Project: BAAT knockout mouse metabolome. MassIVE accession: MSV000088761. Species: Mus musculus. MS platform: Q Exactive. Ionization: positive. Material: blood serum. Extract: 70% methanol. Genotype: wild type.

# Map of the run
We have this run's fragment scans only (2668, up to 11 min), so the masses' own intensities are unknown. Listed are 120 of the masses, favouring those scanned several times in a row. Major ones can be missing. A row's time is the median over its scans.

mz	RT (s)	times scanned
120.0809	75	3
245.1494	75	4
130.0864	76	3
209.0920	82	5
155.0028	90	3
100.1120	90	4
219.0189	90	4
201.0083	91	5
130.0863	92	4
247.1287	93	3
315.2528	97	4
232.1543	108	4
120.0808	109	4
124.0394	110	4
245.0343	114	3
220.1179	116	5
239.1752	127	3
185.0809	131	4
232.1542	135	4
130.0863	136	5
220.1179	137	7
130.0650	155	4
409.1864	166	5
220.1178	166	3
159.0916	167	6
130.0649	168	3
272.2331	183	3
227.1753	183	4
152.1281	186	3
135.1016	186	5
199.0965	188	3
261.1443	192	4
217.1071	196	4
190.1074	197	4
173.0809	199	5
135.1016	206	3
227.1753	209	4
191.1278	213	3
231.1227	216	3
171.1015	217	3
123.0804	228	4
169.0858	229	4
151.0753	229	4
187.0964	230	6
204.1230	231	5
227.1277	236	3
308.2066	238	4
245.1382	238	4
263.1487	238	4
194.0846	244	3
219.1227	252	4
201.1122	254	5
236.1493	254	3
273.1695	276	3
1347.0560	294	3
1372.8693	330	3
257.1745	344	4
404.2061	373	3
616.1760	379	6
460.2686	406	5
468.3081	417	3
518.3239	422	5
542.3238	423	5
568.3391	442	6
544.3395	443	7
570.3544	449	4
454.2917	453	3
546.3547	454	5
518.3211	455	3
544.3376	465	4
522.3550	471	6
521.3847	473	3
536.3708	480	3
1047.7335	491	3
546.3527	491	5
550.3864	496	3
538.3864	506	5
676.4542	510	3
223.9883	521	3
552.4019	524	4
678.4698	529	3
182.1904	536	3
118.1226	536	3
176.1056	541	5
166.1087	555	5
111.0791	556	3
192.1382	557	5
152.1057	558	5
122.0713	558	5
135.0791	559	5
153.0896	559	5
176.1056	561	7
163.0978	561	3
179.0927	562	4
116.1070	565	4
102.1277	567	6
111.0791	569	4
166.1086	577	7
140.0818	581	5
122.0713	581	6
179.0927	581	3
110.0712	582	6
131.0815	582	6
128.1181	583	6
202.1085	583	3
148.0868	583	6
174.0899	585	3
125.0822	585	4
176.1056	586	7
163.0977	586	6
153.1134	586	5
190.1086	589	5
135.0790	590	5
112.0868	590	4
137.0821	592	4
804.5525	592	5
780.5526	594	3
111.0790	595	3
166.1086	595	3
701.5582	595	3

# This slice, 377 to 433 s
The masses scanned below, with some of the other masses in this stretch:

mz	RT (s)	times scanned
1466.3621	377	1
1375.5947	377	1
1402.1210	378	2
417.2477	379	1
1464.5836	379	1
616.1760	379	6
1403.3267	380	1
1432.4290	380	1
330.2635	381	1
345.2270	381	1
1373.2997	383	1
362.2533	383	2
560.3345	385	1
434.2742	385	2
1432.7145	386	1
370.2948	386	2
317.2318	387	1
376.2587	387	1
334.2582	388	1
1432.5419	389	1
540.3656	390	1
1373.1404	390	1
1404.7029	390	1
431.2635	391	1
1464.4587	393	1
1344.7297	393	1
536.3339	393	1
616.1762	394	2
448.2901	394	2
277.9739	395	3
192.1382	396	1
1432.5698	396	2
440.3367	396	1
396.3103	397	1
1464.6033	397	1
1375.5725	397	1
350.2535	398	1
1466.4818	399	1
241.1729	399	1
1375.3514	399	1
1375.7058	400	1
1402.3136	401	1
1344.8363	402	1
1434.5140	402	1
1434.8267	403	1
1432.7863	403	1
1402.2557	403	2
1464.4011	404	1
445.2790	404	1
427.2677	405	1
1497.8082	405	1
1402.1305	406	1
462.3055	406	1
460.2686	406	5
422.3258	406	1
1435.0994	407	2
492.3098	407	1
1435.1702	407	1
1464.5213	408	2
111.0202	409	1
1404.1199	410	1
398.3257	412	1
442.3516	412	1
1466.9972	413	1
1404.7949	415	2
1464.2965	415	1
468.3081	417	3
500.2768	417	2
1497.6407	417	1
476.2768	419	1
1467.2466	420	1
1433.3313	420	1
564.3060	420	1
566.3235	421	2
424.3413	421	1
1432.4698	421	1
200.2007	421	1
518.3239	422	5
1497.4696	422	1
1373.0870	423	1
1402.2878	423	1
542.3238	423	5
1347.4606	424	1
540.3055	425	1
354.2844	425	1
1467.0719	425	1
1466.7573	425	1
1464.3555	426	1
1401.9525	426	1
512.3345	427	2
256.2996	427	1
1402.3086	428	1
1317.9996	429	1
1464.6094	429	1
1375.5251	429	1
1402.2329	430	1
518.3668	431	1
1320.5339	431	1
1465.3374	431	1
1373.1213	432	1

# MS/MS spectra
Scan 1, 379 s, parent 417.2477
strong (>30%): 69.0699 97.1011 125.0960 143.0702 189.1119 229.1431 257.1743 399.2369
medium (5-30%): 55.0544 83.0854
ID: Likely formula C21H36O8 ([M+H]+, ion C21H37O8+). Estimated probability 0.98.
Fragment ions: 399.2369: C21H35O7+ | 257.1743: C14H25O4+ | 229.1431: C12H21O4+ | 189.1119: C9H17O4+ | 143.0702: C7H11O3+ | 125.0960: C8H13O+ | 97.1011: C7H13+ | 83.0854: C6H11+ | 69.0699: C5H9+ | 55.0544: C4H7+
Possible structures for C21H36O8 [M+H]+ (probability): CC(C)(COC(=O)CCCCCCCC(=O)O)COC(=O)CCCCCC(=O)O (in silico) 18% | none of these 82%

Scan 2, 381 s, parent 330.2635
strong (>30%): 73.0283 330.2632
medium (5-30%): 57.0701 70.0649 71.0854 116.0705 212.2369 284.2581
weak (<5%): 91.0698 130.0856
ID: The ion is C18H36NO4+. Estimated probability 0.99.
Fragment ions: 330.2632: C18H36NO4+ precursor | 284.2581: C17H34NO2+ | 212.2369: C14H30N+ | 116.0705: C5H10NO2+ | 73.0283: C3H5O2+ | 71.0854: C5H11+ | 70.0649: C4H8N+ | 57.0701: C4H9+

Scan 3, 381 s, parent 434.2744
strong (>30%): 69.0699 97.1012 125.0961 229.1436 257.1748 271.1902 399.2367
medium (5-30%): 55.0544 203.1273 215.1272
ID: Likely formula C21H36O8 ([M+NH4]+, ion C21H40NO8+). Estimated probability 0.97.
Fragment ions: 399.2367: C21H35O7+ | 271.1902: C15H27O4+ | 257.1748: C14H25O4+ | 229.1436: C12H21O4+ | 215.1272: C11H19O4+ | 203.1273: C10H19O4+ | 125.0961: C8H13O+ | 97.1012: C7H13+ | 69.0699: C5H9+ | 55.0544: C4H7+
Possible structures for C21H36O8 [M+NH4]+ (probability): CC(C)(COC(=O)CCCCCCCCC(=O)O)COC(=O)CCCCC(=O)O (in silico) 19% | none of these 81%

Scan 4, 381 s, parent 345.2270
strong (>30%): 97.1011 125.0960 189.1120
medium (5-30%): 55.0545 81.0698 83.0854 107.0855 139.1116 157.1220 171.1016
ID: Likely formula C18H32O6 ([M+H]+, ion C18H33O6+). Estimated probability 0.99.
Fragment ions: 189.1120: C9H17O4+ | 171.1016: C9H15O3+ | 157.1220: C9H17O2+ | 139.1116: C9H15O+ | 125.0960: C8H13O+ | 107.0855: C8H11+ | 97.1011: C7H13+ | 83.0854: C6H11+ | 81.0698: C6H9+ | 55.0545: C4H7+
Possible structures for C18H32O6 [M+H]+ (probability): O=C(O)CCCCCCCCOC(=O)CCCCCCCC(=O)O (in silico) 10% | CCCCCCC(CC(=O)O)OC(=O)CCCCCCCC(=O)O (in silico) 3% | none of these 87%

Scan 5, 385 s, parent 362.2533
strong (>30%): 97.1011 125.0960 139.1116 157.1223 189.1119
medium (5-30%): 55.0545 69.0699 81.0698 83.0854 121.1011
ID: Comes out with scan 4, and together they fit one molecule, C18H32O6, as [M+H]+ there and [M+NH4]+ here. So this ion is probably C18H36NO6+.
Fragment ions: 189.1119: C9H17O4+ | 157.1223: C9H17O2+ | 139.1116: C9H15O+ | 125.0960: C8H13O+ | 121.1011: C9H13+ | 97.1011: C7H13+ | 83.0854: C6H11+ | 81.0698: C6H9+ | 69.0699: C5H9+ | 55.0545: C4H7+
Possible structures for C18H32O6 [M+NH4]+ (probability): O=C(O)CCCCCCCCOC(=O)CCCCCCCC(=O)O (in silico) 10% | none of these 90%

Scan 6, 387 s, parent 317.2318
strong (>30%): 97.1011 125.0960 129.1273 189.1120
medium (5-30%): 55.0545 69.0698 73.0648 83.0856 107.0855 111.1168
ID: Likely formula C17H32O5 ([M+H]+, ion C17H33O5+). Estimated probability 0.99.
Fragment ions: 189.1120: C9H17O4+ | 129.1273: C8H17O+ | 125.0960: C8H13O+ | 111.1168: C8H15+ | 107.0855: C8H11+ | 97.1011: C7H13+ | 83.0856: C6H11+ | 73.0648: C4H9O+ | 69.0698: C5H9+ | 55.0545: C4H7+

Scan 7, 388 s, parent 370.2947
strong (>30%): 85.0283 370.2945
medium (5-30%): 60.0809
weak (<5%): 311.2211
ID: [M+H]+ of CAR 14:1, C21H39NO4 (rule-based lipid annotation).
Fragment ions: 370.2945: C21H40NO4+ precursor | 311.2211: C18H31O4+ | 85.0283: C4H5O2+ | 60.0809: C3H10N+

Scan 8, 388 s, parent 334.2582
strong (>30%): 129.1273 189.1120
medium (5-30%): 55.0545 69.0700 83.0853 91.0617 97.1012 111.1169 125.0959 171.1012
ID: Elutes with scan 6, and the two masses fit one molecule, C17H32O5, as [M+H]+ there and [M+NH4]+ here. So this ion is probably C17H36NO5+.
Fragment ions: 189.1120: C9H17O4+ | 171.1012: C9H15O3+ | 129.1273: C8H17O+ | 125.0959: C8H13O+ | 111.1169: C8H15+ | 97.1012: C7H13+ | 83.0853: C6H11+ | 69.0700: C5H9+ | 55.0545: C4H7+

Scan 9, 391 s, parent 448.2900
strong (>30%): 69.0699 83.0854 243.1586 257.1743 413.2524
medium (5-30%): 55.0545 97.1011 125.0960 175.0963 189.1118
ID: Likely formula C22H38O8 ([M+NH4]+, ion C22H42NO8+). Estimated probability 1.00. Likely class: Fatty Acyls.
Fragment ions: 413.2524: C22H37O7+ | 257.1743: C14H25O4+ | 243.1586: C13H23O4+ | 189.1118: C9H17O4+ | 175.0963: C8H15O4+ | 125.0960: C8H13O+ | 97.1011: C7H13+ | 83.0854: C6H11+ | 69.0699: C5H9+ | 55.0545: C4H7+
Possible structures for C22H38O8 [M+NH4]+ (probability): CC(C)(COC(=O)CCCCCCCC(=O)O)COC(=O)CCCCCCC(=O)O (in silico) 12% | 9-[4-(8-carboxyoctanoyloxy)butoxy]-9-oxononanoic acid, O=C(O)CCCCCCCC(=O)OCCCCOC(=O)CCCCCCCC(=O)O 4% | none of these 84%

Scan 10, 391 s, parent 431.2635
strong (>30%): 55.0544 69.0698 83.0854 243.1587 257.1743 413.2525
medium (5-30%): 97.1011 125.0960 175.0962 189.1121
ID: Appears at about the same time as scan 9, and together they fit one molecule, C22H38O8, as [M+NH4]+ there and [M+H]+ here. The ion is then C22H39O8+.
Fragment ions: 413.2525: C22H37O7+ | 257.1743: C14H25O4+ | 243.1587: C13H23O4+ | 189.1121: C9H17O4+ | 175.0962: C8H15O4+ | 125.0960: C8H13O+ | 97.1011: C7H13+ | 83.0854: C6H11+ | 69.0698: C5H9+ | 55.0544: C4H7+
Possible structures for C22H38O8 [M+H]+ (probability): CC(C)(COC(=O)CCCCCCCC(=O)O)COC(=O)CCCCCCC(=O)O (in silico) 22% | none of these 78%

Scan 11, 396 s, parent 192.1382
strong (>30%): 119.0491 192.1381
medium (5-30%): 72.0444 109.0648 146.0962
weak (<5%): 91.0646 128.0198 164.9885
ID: The ion is C12H18NO+. Estimated probability 1.00. Likely class: Benzene and substituted derivatives.
Fragment ions: 192.1381: C12H18NO+ precursor | 146.0962: C10H12N+ | 119.0491: C8H7O+ | 109.0648: C7H9O+ | 72.0444: C3H6NO+

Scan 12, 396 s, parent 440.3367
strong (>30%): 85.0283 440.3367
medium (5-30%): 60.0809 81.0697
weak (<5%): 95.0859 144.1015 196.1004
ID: Fragments are those of a acylcarnitine. Mass fits CAR 18:2;O, C25H45NO5, as [M+H]+. The places of the oxygens and of any double bond are not determined.
Fragment ions: 440.3367: C25H46NO5+ precursor | 144.1015: C7H14NO2+ | 85.0283: C4H5O2+ | 81.0697: C6H9+ | 60.0809: C3H10N+

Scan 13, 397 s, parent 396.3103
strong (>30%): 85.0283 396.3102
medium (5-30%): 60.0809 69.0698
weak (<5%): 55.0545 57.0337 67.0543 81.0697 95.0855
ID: The ion is C23H42NO4+. Estimated probability 1.00. Likely class: Fatty Acyls.
Fragment ions: 396.3102: C23H42NO4+ precursor | 85.0283: C4H5O2+ | 69.0698: C5H9+ | 60.0809: C3H10N+

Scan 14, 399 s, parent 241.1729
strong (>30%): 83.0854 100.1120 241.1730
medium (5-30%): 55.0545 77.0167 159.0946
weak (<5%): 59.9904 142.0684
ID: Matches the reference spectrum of N,N'-Dicyclohexylthiourea. Formula C13H24N2S, ion [M+H]+, structure S=C(NC1CCCCC1)NC1CCCCC1. Regioisomers cannot be ruled out by MS2.
Fragment ions: 241.1730: C13H25N2S+ precursor | 159.0946: C7H15N2S+ (piece *NC(=S)NC1CCCCC1) | 142.0684: C7H12NS+ (piece *C(=S)NC1CCCCC1) | 100.1120: C6H14N+ (piece *NC1CCCCC1) | 83.0854: C6H11+ (piece *C1CCCCC1) | 59.9904: CH2NS+ | 55.0545: C4H7+

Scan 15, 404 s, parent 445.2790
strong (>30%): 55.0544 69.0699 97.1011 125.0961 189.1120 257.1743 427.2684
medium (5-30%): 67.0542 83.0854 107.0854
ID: Likely formula C23H40O8 ([M+H]+, ion C23H41O8+). Estimated probability 0.99.
Fragment ions: 427.2684: C23H39O7+ | 257.1743: C14H25O4+ | 189.1120: C9H17O4+ | 125.0961: C8H13O+ | 107.0854: C8H11+ | 97.1011: C7H13+ | 83.0854: C6H11+ | 69.0699: C5H9+ | 67.0542: C5H7+ | 55.0544: C4H7+
Possible structures for C23H40O8 [M+H]+ (probability): CC(C)(COC(=O)CCCCCCCC(=O)O)COC(=O)CCCCCCCC(=O)O (in silico) 14% | none of these 86%

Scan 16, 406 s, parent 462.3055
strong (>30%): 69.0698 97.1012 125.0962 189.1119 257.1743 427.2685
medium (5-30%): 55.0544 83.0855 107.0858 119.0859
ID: Comes out with scan 15, and together they fit one molecule, C23H40O8, as [M+H]+ there and [M+NH4]+ here. The ion is then C23H44NO8+.
Fragment ions: 427.2685: C23H39O7+ | 257.1743: C14H25O4+ | 189.1119: C9H17O4+ | 125.0962: C8H13O+ | 119.0859: C9H11+ | 107.0858: C8H11+ | 97.1012: C7H13+ | 83.0855: C6H11+ | 69.0698: C5H9+ | 55.0544: C4H7+
Possible structures for C23H40O8 [M+NH4]+ (probability): CC(C)(COC(=O)CCCCCCCC(=O)O)COC(=O)CCCCCCCC(=O)O (in silico) 13% | O=C(O)CCCCCCCC(=O)OCCCCCOC(=O)CCCCCCCC(=O)O (in silico) 3% | none of these 84%

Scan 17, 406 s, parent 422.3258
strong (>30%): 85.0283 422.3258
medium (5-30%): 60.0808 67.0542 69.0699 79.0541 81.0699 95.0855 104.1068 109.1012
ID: The ion is C25H44NO4+. Estimated probability 1.00. Likely class: Fatty Acyls.
Fragment ions: 422.3258: C25H44NO4+ precursor | 109.1012: C8H13+ | 104.1068: C5H14NO+ | 95.0855: C7H11+ | 85.0283: C4H5O2+ | 81.0699: C6H9+ | 79.0541: C6H7+ | 69.0699: C5H9+ | 67.0542: C5H7+ | 60.0808: C3H10N+

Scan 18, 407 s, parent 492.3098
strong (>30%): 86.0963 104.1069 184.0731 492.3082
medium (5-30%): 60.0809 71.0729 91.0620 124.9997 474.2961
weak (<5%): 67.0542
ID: LPC 16:2, C24H46NO7P, [M+H]+; lysophosphatidylcholine by its class-specific fragments. The chain is known only by its carbons and double bonds.
Fragment ions: 492.3082: C24H47NO7P+ precursor | 474.2961: C24H45NO6P+ | 184.0731: C5H15NO4P+ | 124.9997: C2H6O4P+ | 104.1069: C5H14NO+ | 86.0963: C5H12N+ | 67.0542: C5H7+ | 60.0809: C3H10N+

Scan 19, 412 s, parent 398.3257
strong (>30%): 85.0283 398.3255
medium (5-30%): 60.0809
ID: [M+H]+ of CAR 16:1, C23H43NO4 (rule-based lipid annotation).
Fragment ions: 398.3255: C23H44NO4+ precursor | 85.0283: C4H5O2+ | 60.0809: C3H10N+

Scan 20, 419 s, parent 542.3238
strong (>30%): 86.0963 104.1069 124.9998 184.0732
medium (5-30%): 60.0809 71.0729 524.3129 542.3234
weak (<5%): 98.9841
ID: Level 3: LPC 20:5 | C28H48NO7P | [M+H]+.
Fragment ions: 542.3234: C28H49NO7P+ precursor | 524.3129: C28H47NO6P+ | 184.0732: C5H15NO4P+ | 124.9998: C2H6O4P+ | 104.1069: C5H14NO+ | 98.9841: H4O4P+ | 86.0963: C5H12N+ | 60.0809: C3H10N+

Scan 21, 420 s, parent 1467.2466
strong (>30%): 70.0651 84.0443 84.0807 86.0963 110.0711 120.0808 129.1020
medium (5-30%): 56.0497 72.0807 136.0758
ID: Low-mass fragments fit 136.0758 C8H10NO+, 129.1020 C6H13N2O+, 110.0711 C5H8N3+, 86.0963 C5H12N+, 84.0807 C5H10N+, 84.0443 C4H6NO+, 72.0807 C4H10N+, 70.0651 C4H8N+, 56.0497 C3H6N+. Often a marker: 136.0758 (tyrosine immonium), 110.0711 (histidine immonium), 86.0963 (leucine or isoleucine immonium); isomers are possible.

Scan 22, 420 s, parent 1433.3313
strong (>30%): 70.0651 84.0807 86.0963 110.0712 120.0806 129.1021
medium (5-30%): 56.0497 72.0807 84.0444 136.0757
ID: Low-mass fragments fit 136.0757 C8H10NO+, 129.1021 C6H13N2O+, 110.0712 C5H8N3+, 86.0963 C5H12N+, 84.0807 C5H10N+, 84.0444 C4H6NO+, 72.0807 C4H10N+, 70.0651 C4H8N+, 56.0497 C3H6N+. Often a marker: 110.0712 (histidine immonium), 86.0963 (leucine or isoleucine immonium), 84.0807 (lysine or pipecolate immonium); isomers are possible.

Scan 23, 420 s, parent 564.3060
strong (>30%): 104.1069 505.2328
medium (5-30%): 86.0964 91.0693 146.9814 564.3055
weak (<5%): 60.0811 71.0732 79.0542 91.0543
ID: Comes out with scan 20, and together they fit one molecule, C28H48NO7P, as [M+H]+ there and [M+Na]+ here. Tentatively the lipid LPC 20:5 (C28H48NO7P, [M+Na]+). Estimated probability 0.51.
Fragment ions: 564.3055: C28H48NNaO7P+ precursor | 505.2328: C25H39NaO7P+ | 146.9814: C2H5NaO4P+ | 104.1069: C5H14NO+ | 91.0543: C7H7+ | 86.0964: C5H12N+ | 60.0811: C3H10N+

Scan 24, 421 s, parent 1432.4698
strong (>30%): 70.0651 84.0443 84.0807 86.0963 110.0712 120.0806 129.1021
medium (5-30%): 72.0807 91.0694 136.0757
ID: Low-mass fragments fit 136.0757 C8H10NO+, 129.1021 C6H13N2O+, 110.0712 C5H8N3+, 86.0963 C5H12N+, 84.0807 C5H10N+, 84.0443 C4H6NO+, 72.0807 C4H10N+, 70.0651 C4H8N+. Often a marker: 136.0757 (tyrosine immonium), 110.0712 (histidine immonium), 86.0963 (leucine or isoleucine immonium); isomers are possible.

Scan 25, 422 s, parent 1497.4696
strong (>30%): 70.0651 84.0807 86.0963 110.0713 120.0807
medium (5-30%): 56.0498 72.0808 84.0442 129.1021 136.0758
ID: Low-mass fragments fit 136.0758 C8H10NO+, 129.1021 C6H13N2O+, 110.0713 C5H8N3+, 86.0963 C5H12N+, 84.0807 C5H10N+, 84.0442 C4H6NO+, 72.0808 C4H10N+, 70.0651 C4H8N+, 56.0498 C3H6N+. Often a marker: 136.0758 (tyrosine immonium), 110.0713 (histidine immonium), 86.0963 (leucine or isoleucine immonium); isomers are possible.

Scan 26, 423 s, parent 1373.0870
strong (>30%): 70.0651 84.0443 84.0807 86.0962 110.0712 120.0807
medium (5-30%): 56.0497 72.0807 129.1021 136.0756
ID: Low-mass fragments fit 136.0756 C8H10NO+, 129.1021 C6H13N2O+, 110.0712 C5H8N3+, 86.0962 C5H12N+, 84.0807 C5H10N+, 84.0443 C4H6NO+, 72.0807 C4H10N+, 70.0651 C4H8N+, 56.0497 C3H6N+. Often a marker: 110.0712 (histidine immonium), 86.0962 (leucine or isoleucine immonium), 84.0807 (lysine or pipecolate immonium); isomers are possible.

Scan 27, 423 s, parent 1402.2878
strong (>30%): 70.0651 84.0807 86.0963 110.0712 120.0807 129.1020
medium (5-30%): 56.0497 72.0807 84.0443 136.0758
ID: Low-mass fragments fit 136.0758 C8H10NO+, 129.1020 C6H13N2O+, 110.0712 C5H8N3+, 86.0963 C5H12N+, 84.0807 C5H10N+, 84.0443 C4H6NO+, 72.0807 C4H10N+, 70.0651 C4H8N+, 56.0497 C3H6N+. Often a marker: 136.0758 (tyrosine immonium), 110.0712 (histidine immonium), 86.0963 (leucine or isoleucine immonium); isomers are possible.

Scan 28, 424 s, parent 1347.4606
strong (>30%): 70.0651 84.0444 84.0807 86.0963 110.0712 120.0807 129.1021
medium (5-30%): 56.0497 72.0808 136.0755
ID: Low-mass fragments fit 136.0755 C8H10NO+, 129.1021 C6H13N2O+, 110.0712 C5H8N3+, 86.0963 C5H12N+, 84.0807 C5H10N+, 84.0444 C4H6NO+, 72.0808 C4H10N+, 70.0651 C4H8N+, 56.0497 C3H6N+. Often a marker: 136.0755 (tyrosine immonium), 110.0712 (histidine immonium), 86.0963 (leucine or isoleucine immonium); isomers are possible.

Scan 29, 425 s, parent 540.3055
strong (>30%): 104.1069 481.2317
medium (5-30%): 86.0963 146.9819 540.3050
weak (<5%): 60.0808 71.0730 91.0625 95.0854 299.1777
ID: Likely formula C26H48NO7P ([M+Na]+, ion C26H48NNaO7P+). Estimated probability 0.96. Likely class: Glycerophospholipids.
Fragment ions: 540.3050: C26H48NNaO7P+ precursor | 481.2317: C23H39NaO7P+ | 146.9819: C2H5NaO4P+ | 104.1069: C5H14NO+ | 95.0854: C7H11+ | 86.0963: C5H12N+

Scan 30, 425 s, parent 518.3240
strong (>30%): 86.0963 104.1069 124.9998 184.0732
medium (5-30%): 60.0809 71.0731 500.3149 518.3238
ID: Appears at about the same time as scan 29, and together they fit one molecule, C26H48NO7P, as [M+Na]+ there and [M+H]+ here. LPC 18:3, C26H48NO7P, [M+H]+; lysophosphatidylcholine by its class-specific fragments.
Fragment ions: 518.3238: C26H49NO7P+ precursor | 184.0732: C5H15NO4P+ | 124.9998: C2H6O4P+ | 104.1069: C5H14NO+ | 86.0963: C5H12N+ | 60.0809: C3H10N+

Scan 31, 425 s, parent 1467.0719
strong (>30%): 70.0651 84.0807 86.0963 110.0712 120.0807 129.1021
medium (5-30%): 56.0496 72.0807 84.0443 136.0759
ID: Low-mass fragments fit 136.0759 C8H10NO+, 129.1021 C6H13N2O+, 110.0712 C5H8N3+, 86.0963 C5H12N+, 84.0807 C5H10N+, 84.0443 C4H6NO+, 72.0807 C4H10N+, 70.0651 C4H8N+, 56.0496 C3H6N+. Often a marker: 110.0712 (histidine immonium), 86.0963 (leucine or isoleucine immonium), 84.0807 (lysine or pipecolate immonium); isomers are possible.

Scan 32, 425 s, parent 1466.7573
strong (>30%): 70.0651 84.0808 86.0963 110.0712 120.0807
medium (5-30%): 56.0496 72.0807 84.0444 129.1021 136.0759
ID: Low-mass fragments fit 136.0759 C8H10NO+, 129.1021 C6H13N2O+, 110.0712 C5H8N3+, 86.0963 C5H12N+, 84.0808 C5H10N+, 84.0444 C4H6NO+, 72.0807 C4H10N+, 70.0651 C4H8N+, 56.0496 C3H6N+. Often a marker: 136.0759 (tyrosine immonium), 110.0712 (histidine immonium), 86.0963 (leucine or isoleucine immonium); isomers are possible.

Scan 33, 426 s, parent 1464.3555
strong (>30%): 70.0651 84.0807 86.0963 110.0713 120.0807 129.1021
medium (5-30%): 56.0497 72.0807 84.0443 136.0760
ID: Low-mass fragments fit 136.0760 C8H10NO+, 129.1021 C6H13N2O+, 110.0713 C5H8N3+, 86.0963 C5H12N+, 84.0807 C5H10N+, 84.0443 C4H6NO+, 72.0807 C4H10N+, 70.0651 C4H8N+, 56.0497 C3H6N+. Often a marker: 110.0713 (histidine immonium), 86.0963 (leucine or isoleucine immonium), 84.0807 (lysine or pipecolate immonium); isomers are possible.

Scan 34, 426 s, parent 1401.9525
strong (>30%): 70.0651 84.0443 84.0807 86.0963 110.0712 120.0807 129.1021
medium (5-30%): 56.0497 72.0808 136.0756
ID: Low-mass fragments fit 136.0756 C8H10NO+, 129.1021 C6H13N2O+, 110.0712 C5H8N3+, 86.0963 C5H12N+, 84.0807 C5H10N+, 84.0443 C4H6NO+, 72.0808 C4H10N+, 70.0651 C4H8N+, 56.0497 C3H6N+. Often a marker: 110.0712 (histidine immonium), 86.0963 (leucine or isoleucine immonium), 84.0807 (lysine or pipecolate immonium); isomers are possible.

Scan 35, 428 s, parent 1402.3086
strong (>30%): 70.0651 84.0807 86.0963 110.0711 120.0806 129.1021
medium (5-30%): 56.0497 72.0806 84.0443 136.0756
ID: Low-mass fragments fit 136.0756 C8H10NO+, 129.1021 C6H13N2O+, 110.0711 C5H8N3+, 86.0963 C5H12N+, 84.0807 C5H10N+, 84.0443 C4H6NO+, 72.0806 C4H10N+, 70.0651 C4H8N+, 56.0497 C3H6N+. Often a marker: 136.0756 (tyrosine immonium), 110.0711 (histidine immonium), 86.0963 (leucine or isoleucine immonium); isomers are possible.

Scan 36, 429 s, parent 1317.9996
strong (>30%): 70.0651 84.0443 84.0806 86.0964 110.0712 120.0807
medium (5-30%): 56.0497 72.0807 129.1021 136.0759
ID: Low-mass fragments fit 136.0759 C8H10NO+, 129.1021 C6H13N2O+, 110.0712 C5H8N3+, 86.0964 C5H12N+, 84.0806 C5H10N+, 84.0443 C4H6NO+, 72.0807 C4H10N+, 70.0651 C4H8N+, 56.0497 C3H6N+. Often a marker: 110.0712 (histidine immonium), 86.0964 (leucine or isoleucine immonium), 84.0806 (lysine or pipecolate immonium); isomers are possible.

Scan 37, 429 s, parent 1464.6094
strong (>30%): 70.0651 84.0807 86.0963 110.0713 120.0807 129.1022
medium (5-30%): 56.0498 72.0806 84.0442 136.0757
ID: Low-mass fragments fit 136.0757 C8H10NO+, 129.1022 C6H13N2O+, 110.0713 C5H8N3+, 86.0963 C5H12N+, 84.0807 C5H10N+, 84.0442 C4H6NO+, 72.0806 C4H10N+, 70.0651 C4H8N+, 56.0498 C3H6N+. Often a marker: 110.0713 (histidine immonium), 86.0963 (leucine or isoleucine immonium), 84.0807 (lysine or pipecolate immonium); isomers are possible.

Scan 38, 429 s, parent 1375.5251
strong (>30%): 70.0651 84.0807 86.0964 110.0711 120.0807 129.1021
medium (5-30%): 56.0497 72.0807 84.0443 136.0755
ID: Low-mass fragments fit 136.0755 C8H10NO+, 129.1021 C6H13N2O+, 110.0711 C5H8N3+, 86.0964 C5H12N+, 84.0807 C5H10N+, 84.0443 C4H6NO+, 72.0807 C4H10N+, 70.0651 C4H8N+, 56.0497 C3H6N+. Often a marker: 136.0755 (tyrosine immonium), 110.0711 (histidine immonium), 86.0964 (leucine or isoleucine immonium); isomers are possible.

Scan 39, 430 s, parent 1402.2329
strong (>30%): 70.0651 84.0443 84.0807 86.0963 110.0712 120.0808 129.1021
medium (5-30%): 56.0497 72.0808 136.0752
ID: Low-mass fragments fit 136.0752 C8H10NO+, 129.1021 C6H13N2O+, 110.0712 C5H8N3+, 86.0963 C5H12N+, 84.0807 C5H10N+, 84.0443 C4H6NO+, 72.0808 C4H10N+, 70.0651 C4H8N+, 56.0497 C3H6N+. Often a marker: 136.0752 (tyrosine immonium), 110.0712 (histidine immonium), 86.0963 (leucine or isoleucine immonium); isomers are possible.

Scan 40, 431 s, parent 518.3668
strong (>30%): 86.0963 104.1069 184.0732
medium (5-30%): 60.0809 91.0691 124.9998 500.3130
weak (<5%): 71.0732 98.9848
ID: Low-mass fragments fit 104.1069 C5H14NO+, 86.0963 C5H12N+, 60.0809 C3H10N+. Often a marker: 104.1069 (choline); isomers are possible.

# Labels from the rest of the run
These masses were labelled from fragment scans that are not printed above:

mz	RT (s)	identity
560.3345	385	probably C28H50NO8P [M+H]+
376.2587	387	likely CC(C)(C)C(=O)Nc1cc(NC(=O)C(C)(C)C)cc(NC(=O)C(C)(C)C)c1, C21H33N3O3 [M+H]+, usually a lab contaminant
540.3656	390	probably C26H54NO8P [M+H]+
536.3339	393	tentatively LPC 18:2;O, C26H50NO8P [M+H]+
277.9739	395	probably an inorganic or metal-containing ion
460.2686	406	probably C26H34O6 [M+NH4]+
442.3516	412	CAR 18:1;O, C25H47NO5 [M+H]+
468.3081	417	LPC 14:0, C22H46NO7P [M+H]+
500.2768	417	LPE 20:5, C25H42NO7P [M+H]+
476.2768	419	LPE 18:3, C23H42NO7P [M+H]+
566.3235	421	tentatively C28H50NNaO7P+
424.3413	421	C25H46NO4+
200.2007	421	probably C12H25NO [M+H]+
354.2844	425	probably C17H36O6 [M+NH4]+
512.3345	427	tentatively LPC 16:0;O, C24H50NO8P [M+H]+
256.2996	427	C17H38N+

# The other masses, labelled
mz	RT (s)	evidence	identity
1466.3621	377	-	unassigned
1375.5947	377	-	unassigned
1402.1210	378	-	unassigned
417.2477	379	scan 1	probably C21H36O8 [M+H]+
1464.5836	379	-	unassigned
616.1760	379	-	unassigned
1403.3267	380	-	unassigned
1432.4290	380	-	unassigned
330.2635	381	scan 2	C18H36NO4+
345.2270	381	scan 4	probably C18H32O6 [M+H]+
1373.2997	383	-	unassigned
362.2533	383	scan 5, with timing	probably [M+NH4]+ of the molecule that gives 345.2270 (C18H32O6)
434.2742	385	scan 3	probably C21H36O8 [M+NH4]+
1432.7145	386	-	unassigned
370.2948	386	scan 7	CAR 14:1, C21H39NO4 [M+H]+
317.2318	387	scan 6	probably C17H32O5 [M+H]+
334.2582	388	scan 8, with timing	probably [M+NH4]+ of the molecule that gives 317.2318 (C17H32O5)
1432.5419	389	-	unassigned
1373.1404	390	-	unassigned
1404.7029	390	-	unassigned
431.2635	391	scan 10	probably C22H38O8 [M+H]+
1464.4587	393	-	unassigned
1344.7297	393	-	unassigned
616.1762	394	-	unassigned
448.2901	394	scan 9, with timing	probably [M+NH4]+ of the molecule that gives 431.2635 (C22H38O8)
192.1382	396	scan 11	C12H18NO+
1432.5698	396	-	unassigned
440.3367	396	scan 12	CAR 18:2;O, C25H45NO5 [M+H]+
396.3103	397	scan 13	C23H42NO4+
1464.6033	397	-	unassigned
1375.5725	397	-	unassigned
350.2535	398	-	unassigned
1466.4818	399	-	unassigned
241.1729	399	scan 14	putatively N,N'-Dicyclohexylthiourea, C13H24N2S [M+H]+, usually a lab contaminant
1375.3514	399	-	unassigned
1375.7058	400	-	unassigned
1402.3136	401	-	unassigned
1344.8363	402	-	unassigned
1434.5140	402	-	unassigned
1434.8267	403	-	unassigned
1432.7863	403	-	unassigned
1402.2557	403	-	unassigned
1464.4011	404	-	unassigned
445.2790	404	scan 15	probably C23H40O8 [M+H]+
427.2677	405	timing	probably [M+H-H2O]+ of the molecule that gives 445.2790 (C23H40O8)
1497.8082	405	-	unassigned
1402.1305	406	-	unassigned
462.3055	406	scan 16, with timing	probably [M+NH4]+ of the molecule that gives 445.2790 (C23H40O8)
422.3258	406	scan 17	C25H44NO4+
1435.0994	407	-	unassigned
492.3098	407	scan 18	LPC 16:2, C24H46NO7P [M+H]+
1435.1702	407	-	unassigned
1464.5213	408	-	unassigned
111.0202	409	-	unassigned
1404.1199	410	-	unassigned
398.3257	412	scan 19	CAR 16:1, C23H43NO4 [M+H]+
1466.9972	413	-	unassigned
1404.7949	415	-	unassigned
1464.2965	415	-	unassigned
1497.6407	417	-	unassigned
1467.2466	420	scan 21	unassigned
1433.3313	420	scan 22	unassigned
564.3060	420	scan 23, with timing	probably [M+Na]+ of the molecule that gives 542.3238 (LPC 20:5)
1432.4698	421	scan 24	unassigned
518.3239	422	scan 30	LPC 18:3, C26H48NO7P [M+H]+
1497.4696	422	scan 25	unassigned
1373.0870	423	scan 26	unassigned
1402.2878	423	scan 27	unassigned
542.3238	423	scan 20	LPC 20:5, C28H48NO7P [M+H]+
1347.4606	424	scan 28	unassigned
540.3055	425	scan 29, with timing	probably [M+Na]+ of the molecule that gives 518.3239 (LPC 18:3)
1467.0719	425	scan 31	unassigned
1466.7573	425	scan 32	unassigned
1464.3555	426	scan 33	unassigned
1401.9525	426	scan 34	unassigned
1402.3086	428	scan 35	unassigned
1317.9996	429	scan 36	unassigned
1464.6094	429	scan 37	unassigned
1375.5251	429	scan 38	unassigned
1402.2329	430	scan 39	unassigned
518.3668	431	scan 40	unassigned
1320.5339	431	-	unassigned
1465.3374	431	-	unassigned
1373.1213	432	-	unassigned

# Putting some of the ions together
- At 381 s, 2 masses probably come from one molecule, C18H32O6: 345.2270 [M+H]+ and 362.2533 [M+NH4]+.
- At 387 s, 2 masses probably come from one molecule, C17H32O5: 317.2318 [M+H]+ and 334.2582 [M+NH4]+.
- At 391 s, 2 masses probably come from one molecule, C22H38O8: 431.2635 [M+H]+ and 448.2901 [M+NH4]+.
- At 404 s, 3 masses probably come from one molecule, C23H40O8: 445.2790 [M+H]+, 462.3055 [M+NH4]+ and 427.2677 [M+H-H2O]+.
- At 422 s, 2 masses probably come from one molecule, LPC 18:3 (C26H48NO7P): 518.3239 [M+H]+ and 540.3055 [M+Na]+.
- At 423 s, 2 masses probably come from one molecule, LPC 20:5 (C28H48NO7P): 542.3238 [M+H]+ and 564.3060 [M+Na]+.